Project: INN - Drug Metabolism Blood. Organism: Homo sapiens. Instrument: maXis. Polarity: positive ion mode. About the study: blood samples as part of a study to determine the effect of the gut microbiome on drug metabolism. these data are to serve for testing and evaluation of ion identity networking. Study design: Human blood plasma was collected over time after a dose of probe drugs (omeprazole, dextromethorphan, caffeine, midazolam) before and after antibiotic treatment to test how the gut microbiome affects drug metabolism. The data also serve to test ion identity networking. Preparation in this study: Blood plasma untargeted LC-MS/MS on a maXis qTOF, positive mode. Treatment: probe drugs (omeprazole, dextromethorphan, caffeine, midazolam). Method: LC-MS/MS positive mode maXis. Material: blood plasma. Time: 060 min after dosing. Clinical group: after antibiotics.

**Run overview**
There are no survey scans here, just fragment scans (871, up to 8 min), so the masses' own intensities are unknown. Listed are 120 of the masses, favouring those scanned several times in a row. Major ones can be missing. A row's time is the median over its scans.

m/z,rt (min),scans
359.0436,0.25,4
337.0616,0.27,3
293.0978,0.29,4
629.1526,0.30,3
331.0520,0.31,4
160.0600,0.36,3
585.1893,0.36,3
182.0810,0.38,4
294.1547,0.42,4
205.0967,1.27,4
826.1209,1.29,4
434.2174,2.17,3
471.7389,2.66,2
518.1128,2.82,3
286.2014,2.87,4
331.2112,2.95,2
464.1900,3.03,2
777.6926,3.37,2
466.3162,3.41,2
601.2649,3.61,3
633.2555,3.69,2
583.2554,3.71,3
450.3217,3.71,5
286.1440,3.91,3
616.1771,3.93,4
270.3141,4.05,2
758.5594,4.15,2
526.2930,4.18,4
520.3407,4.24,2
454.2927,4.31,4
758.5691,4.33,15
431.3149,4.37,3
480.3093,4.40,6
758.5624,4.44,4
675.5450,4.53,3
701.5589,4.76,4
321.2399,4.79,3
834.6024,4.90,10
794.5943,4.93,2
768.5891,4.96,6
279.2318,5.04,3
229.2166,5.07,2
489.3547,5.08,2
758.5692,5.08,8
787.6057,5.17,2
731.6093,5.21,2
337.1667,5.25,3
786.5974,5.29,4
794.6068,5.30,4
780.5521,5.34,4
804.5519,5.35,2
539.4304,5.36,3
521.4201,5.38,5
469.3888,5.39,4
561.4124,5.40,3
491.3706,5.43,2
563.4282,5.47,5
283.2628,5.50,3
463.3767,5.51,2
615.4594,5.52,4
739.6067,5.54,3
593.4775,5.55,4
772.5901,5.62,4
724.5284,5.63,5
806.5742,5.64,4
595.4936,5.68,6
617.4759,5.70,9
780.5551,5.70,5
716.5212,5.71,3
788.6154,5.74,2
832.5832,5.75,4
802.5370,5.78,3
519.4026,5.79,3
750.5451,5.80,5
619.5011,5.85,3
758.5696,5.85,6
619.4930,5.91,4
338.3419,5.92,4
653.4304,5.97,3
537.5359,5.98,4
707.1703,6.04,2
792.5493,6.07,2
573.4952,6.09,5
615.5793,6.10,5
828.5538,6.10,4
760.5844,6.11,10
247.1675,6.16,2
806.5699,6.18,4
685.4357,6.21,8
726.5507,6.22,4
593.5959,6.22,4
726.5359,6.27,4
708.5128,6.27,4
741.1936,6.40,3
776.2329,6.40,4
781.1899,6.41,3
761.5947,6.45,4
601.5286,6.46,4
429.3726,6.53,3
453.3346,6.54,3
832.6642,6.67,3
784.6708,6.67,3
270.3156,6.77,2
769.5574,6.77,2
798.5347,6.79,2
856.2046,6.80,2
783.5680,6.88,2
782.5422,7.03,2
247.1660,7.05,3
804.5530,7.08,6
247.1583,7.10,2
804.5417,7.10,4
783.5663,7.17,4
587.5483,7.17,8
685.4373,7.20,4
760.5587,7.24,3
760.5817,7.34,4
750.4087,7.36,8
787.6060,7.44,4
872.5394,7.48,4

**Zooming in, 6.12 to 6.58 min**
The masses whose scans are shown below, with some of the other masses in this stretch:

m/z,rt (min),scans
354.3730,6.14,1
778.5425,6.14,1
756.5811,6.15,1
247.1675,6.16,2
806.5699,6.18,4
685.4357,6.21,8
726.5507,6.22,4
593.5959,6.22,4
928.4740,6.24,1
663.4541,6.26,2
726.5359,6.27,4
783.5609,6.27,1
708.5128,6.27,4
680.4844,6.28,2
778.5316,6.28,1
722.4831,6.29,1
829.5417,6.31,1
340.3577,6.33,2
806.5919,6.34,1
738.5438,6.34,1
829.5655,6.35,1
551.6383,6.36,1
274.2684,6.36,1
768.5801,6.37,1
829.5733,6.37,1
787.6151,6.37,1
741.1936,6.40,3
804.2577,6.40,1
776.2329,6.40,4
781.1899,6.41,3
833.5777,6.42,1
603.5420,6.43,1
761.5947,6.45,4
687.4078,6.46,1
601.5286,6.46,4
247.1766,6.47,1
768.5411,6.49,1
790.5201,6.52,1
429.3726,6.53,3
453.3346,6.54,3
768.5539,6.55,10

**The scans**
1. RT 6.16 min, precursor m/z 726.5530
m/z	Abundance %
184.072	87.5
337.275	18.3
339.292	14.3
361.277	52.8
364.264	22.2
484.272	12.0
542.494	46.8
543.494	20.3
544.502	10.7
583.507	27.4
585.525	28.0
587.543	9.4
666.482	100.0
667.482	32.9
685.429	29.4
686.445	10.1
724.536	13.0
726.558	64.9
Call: Best ion formula, uncertain: C41H77NO7P+. A better scan would help confirm this. Confidence 0.64.
Assigned peaks:
- 337.275 C21H37O3+
- 542.494 C36H64NO2+
- 585.525 C39H69O3+
- 587.543 C39H71O3+
- 666.482 C38H69NO6P+ (C3H8O lost)

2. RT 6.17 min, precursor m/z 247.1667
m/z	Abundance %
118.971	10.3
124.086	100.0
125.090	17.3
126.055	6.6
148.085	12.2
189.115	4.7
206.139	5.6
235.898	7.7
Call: Best ion formula, uncertain: C12H19N6+. Confidence 0.74.
Assigned peaks:
- 124.086 C6H10N3+
- 148.085 C8H10N3+ (C4H9N3 lost)
- 189.115 C10H13N4+ (C2H6N2 lost)
- 206.139 C10H16N5+ (C2H3N lost)

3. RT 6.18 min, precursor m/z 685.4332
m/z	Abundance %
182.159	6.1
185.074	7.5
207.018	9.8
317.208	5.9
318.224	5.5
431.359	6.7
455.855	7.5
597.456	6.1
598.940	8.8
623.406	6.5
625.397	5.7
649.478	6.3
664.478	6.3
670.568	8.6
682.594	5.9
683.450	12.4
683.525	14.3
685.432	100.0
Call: Best ion formula, uncertain: C42H63NaO4P+. This ion alone may not settle the call.

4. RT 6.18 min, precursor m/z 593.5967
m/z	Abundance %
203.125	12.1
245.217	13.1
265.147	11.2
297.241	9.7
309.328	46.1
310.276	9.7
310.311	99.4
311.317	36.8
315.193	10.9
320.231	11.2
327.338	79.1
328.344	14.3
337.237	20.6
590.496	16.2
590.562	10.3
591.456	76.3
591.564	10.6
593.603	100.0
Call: Best ion formula, uncertain: C38H77N2O2+. Confidence 0.58.
Candidates for C38H76N2O2 [M+H]+, with the chance of each:
- CCCCCCCCCCCCCCCCCC(=O)NCCNC(=O)CCCCCCCCCCCCCCCCC (0.43)
- something else (0.57)
Assigned peaks:
- 309.328 C20H41N2+
- 310.276 C19H36NO2+
- 310.311 C20H40NO+
- 327.338 C20H43N2O+
- 593.603 C38H77N2O2+ precursor

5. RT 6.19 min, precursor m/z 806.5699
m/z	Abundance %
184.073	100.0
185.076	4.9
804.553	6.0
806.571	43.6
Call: Ion C46H81NO8P+, likely [M+H]+ of C46H80NO8P; structure open. Confidence 0.88. Class: Glycerophospholipids.

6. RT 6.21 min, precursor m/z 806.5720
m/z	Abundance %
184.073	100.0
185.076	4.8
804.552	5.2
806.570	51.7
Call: Ion C46H81NO8P+, likely [M+H]+ of C46H80NO8P; structure open. Confidence 0.88. Class: Glycerophospholipids.

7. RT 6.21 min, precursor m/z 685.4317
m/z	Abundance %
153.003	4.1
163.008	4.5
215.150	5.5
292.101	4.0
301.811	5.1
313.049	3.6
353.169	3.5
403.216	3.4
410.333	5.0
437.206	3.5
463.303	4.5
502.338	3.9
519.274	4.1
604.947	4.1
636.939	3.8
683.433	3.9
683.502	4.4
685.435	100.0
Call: Best ion formula, uncertain: C42H63NaO4P+. This ion alone may not settle the call.

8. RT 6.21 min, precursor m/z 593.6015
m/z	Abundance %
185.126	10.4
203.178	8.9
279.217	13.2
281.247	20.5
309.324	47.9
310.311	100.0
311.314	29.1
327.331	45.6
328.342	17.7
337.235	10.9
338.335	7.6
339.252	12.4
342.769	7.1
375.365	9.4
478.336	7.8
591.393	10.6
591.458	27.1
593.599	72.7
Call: Best ion formula, uncertain: C38H77N2O2+. Confidence 0.58.
Candidates for C38H76N2O2 [M+H]+, with the chance of each:
- CCCCCCCCCCCCCCCCCC(=O)NCCNC(=O)CCCCCCCCCCCCCCCCC (0.38)
- CC(C)CCCCCCCCCCCCCCC(=O)NCCNC(=O)CCCCCCCCCCCCCCC(C)C (0.09)
- something else (0.53)
Assigned peaks:
- 203.178 C15H23+
- 281.247 C18H33O2+
- 309.324 C20H41N2+
- 310.311 C20H40NO+
- 593.599 C38H77N2O2+ precursor

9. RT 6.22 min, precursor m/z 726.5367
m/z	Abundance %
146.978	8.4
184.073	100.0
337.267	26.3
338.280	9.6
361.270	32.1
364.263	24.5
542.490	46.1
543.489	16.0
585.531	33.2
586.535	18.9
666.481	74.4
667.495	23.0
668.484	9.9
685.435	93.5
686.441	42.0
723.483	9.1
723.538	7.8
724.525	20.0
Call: Best ion formula, uncertain: C41H77NO7P+. A better scan would help confirm this. Confidence 0.71.
Assigned peaks:
- 338.280 C17H41NO3P+
- 361.270 C23H37O3+
- 666.481 C38H69NO6P+ (C3H8O lost)

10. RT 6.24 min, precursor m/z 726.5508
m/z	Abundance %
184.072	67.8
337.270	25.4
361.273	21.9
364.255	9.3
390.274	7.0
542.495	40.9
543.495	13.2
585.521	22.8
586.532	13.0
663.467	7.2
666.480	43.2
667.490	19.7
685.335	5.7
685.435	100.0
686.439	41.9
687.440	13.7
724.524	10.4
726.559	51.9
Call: Best ion formula, uncertain: C41H77NO7P+. A better scan would help confirm this. Confidence 0.70.
Assigned peaks:
- 337.270 C21H37O3+
- 361.273 C23H37O3+
- 390.274 C20H41NO4P+
- 542.495 C36H64NO2+
- 585.521 C39H69O3+
- 586.532 C35H73NO3P+
- 666.480 C38H69NO6P+ (C3H8O lost)

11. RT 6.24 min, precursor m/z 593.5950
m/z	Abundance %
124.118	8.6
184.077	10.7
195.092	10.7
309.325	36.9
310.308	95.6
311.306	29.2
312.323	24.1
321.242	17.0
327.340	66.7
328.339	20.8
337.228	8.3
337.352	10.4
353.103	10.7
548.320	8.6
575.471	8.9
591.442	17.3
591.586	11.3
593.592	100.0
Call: Best ion formula, uncertain: C38H77N2O2+. Confidence 0.58.
Candidates for C38H76N2O2 [M+H]+, with the chance of each:
- CCCCCCCCCCCCCCCCCC(=O)NCCNC(=O)CCCCCCCCCCCCCCCCC (0.38)
- something else (0.62)
Assigned peaks:
- 309.325 C20H41N2+
- 310.308 C20H40NO+
- 311.306 C19H39N2O+
- 312.323 C20H42NO+
- 327.340 C20H43N2O+
- 593.592 C38H77N2O2+ precursor

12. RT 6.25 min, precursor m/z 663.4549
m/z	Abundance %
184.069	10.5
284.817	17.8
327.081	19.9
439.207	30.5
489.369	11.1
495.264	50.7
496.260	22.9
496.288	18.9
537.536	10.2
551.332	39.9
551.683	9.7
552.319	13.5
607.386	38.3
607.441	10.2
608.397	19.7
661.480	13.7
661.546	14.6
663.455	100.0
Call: Ion C42H64O4P+, likely [M+H]+ of C42H63O4P; structure open.

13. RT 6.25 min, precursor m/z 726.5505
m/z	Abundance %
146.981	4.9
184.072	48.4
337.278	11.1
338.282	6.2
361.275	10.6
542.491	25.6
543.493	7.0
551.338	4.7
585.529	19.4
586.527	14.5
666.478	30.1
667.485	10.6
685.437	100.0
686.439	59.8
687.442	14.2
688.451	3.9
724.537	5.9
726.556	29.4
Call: Best ion formula, uncertain: C41H77NO7P+. A better scan would help confirm this.

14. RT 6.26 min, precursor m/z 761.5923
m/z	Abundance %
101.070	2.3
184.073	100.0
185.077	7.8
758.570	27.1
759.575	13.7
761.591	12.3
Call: Probably PC 34:1, C42H82NO8P, as [M+H]+. What was isolated is the M+1 isotope of that ion. Confidence 0.73.

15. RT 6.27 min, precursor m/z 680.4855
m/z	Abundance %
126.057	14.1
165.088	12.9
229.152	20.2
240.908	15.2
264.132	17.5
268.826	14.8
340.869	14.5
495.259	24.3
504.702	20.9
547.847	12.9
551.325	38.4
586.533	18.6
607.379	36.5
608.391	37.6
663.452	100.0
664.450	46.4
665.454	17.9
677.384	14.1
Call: Appears at about the same time as scan 12, and together they fit one molecule, C42H63O4P, as [M+H]+ there and [M+NH4]+ here. So this ion is probably C42H67NO4P+.

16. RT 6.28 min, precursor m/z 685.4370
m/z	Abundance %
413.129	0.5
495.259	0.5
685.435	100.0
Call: Elutes with scan 12, and together they fit one molecule, C42H63O4P, as [M+H]+ there and [M+Na]+ here. That would make the ion C42H63NaO4P+.
Assigned peaks:
- 495.259 C28H41NaO4P+
- 685.435 C42H63NaO4P+ precursor

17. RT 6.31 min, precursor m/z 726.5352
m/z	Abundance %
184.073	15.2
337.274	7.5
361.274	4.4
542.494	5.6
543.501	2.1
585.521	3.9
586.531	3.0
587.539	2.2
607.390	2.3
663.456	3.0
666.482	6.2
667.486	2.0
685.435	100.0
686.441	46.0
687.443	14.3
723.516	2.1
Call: Best ion formula, uncertain: C41H77NO7P+. A better scan would help confirm this. Some main peaks are unassigned, so the spectrum may be mixed.

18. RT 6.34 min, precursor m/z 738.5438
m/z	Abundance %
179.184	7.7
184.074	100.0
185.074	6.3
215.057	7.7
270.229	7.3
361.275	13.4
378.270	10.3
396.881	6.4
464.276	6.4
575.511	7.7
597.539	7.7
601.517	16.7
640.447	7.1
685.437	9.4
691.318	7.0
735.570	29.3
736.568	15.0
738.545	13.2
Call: ether phosphatidylcholine; PC O-34:5; C42H76NO7P; [M+H]+.
Assigned peaks:
- 361.275 C23H37O3+
- 464.276 C22H43NO7P+
- 640.447 C39H63NO4P+
- 738.545 C42H77NO7P+ precursor

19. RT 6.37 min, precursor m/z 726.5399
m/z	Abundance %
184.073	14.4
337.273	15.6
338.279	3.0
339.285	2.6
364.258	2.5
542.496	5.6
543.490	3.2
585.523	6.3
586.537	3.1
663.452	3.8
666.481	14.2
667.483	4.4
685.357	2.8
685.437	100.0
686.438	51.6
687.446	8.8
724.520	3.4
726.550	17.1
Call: Best ion formula, uncertain: C41H77NO7P+. A better scan would help confirm this. Some main peaks are unassigned, so the spectrum may be mixed.

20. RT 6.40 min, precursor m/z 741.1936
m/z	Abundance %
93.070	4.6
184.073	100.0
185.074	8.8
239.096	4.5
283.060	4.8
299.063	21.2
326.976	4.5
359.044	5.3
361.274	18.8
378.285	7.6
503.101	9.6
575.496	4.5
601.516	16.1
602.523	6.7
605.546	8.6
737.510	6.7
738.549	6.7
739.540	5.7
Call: Likely siloxane background ion. A better scan would help confirm this. Confidence 0.92.

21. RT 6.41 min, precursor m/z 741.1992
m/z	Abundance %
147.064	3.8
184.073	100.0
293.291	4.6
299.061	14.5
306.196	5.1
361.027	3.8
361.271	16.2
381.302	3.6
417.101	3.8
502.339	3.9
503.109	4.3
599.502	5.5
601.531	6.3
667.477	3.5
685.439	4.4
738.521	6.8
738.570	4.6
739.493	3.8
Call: Likely siloxane background ion. A better scan would help confirm this. Confidence 0.91.

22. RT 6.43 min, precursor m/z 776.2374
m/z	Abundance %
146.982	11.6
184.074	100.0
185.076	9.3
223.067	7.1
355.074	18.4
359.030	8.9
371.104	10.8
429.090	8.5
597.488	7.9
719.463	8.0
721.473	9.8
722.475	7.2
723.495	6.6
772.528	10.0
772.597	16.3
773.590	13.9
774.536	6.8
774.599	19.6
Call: Likely siloxane background ion. A better scan would help confirm this. Confidence 0.92.

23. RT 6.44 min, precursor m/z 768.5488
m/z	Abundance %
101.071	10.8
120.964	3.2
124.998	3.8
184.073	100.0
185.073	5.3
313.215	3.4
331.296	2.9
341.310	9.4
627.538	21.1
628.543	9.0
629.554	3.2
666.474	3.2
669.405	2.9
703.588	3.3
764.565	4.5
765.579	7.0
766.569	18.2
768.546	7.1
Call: Best ion formula, uncertain: C43H79NO8P+.
Assigned peaks:
- 627.538 C41H71O4+
- 768.546 C43H79NO8P+ precursor

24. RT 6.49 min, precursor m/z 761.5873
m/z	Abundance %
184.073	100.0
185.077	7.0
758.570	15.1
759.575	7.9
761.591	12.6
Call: Best ion formula, uncertain: C42H83NO8P+. What was isolated is the M+1 isotope of that ion. Confidence 0.56.

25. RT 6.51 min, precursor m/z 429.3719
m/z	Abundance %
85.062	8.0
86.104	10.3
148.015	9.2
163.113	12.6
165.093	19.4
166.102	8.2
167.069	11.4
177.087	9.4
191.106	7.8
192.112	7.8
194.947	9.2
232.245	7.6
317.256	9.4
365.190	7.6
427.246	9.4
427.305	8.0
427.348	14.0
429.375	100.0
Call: The ion is C29H49O2+. A better scan would help confirm this.

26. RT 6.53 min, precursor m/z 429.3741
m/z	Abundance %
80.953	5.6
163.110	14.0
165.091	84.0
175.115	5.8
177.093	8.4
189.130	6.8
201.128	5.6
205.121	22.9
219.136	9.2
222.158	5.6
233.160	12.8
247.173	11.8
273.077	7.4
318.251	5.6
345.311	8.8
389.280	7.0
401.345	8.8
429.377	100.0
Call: Best ion formula, uncertain: C29H49O2+. Confidence 0.59.
Assigned peaks:
- 163.110 C11H15O+
- 165.091 C10H13O2+
- 177.093 C11H13O2+
- 201.128 C14H17O+
- 205.121 C13H17O2+
- 219.136 C14H19O2+
- 401.345 C27H45O2+ (C2H4 lost)
- 429.377 C29H49O2+ precursor

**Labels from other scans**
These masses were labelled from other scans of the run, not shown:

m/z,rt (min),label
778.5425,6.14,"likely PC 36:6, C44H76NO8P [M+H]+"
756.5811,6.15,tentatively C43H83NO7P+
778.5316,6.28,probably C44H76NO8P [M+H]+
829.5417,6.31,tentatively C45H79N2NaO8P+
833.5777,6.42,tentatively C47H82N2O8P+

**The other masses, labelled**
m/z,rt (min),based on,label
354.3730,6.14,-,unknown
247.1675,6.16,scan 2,tentatively C12H19N6+
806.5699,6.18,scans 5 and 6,probably C46H80NO8P [M+H]+
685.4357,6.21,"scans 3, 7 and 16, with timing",probably [M+Na]+ of the molecule that gives 663.4541 (C42H63O4P)
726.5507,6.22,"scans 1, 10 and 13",tentatively C41H77NO7P+
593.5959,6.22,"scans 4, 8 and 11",tentatively C38H77N2O2+
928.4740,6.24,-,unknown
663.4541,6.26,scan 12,probably C42H63O4P [M+H]+
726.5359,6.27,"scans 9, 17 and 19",tentatively C41H77NO7P+
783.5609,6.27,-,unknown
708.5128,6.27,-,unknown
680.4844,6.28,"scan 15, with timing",probably [M+NH4]+ of the molecule that gives 663.4541 (C42H63O4P)
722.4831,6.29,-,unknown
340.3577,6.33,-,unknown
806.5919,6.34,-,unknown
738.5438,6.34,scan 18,"PC O-34:5, C42H76NO7P [M+H]+"
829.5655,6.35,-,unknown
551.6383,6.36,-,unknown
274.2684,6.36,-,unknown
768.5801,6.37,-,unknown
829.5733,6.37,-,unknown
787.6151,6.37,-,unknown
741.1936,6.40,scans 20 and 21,probably a siloxane background ion
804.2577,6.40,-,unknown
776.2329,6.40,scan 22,probably a siloxane background ion
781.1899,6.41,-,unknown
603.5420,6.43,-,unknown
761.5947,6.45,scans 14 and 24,perhaps an isotope peak of C42H83NO8P+
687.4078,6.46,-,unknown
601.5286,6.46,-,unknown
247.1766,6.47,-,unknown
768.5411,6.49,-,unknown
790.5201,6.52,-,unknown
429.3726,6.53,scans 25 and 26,probably C29H49O2+
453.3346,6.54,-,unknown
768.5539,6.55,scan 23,tentatively C43H79NO8P+

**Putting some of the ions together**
- At 6.26 min, 3 masses probably come from one molecule, C42H63O4P: 663.4541 [M+H]+, 685.4357 [M+Na]+ and 680.4844 [M+NH4]+.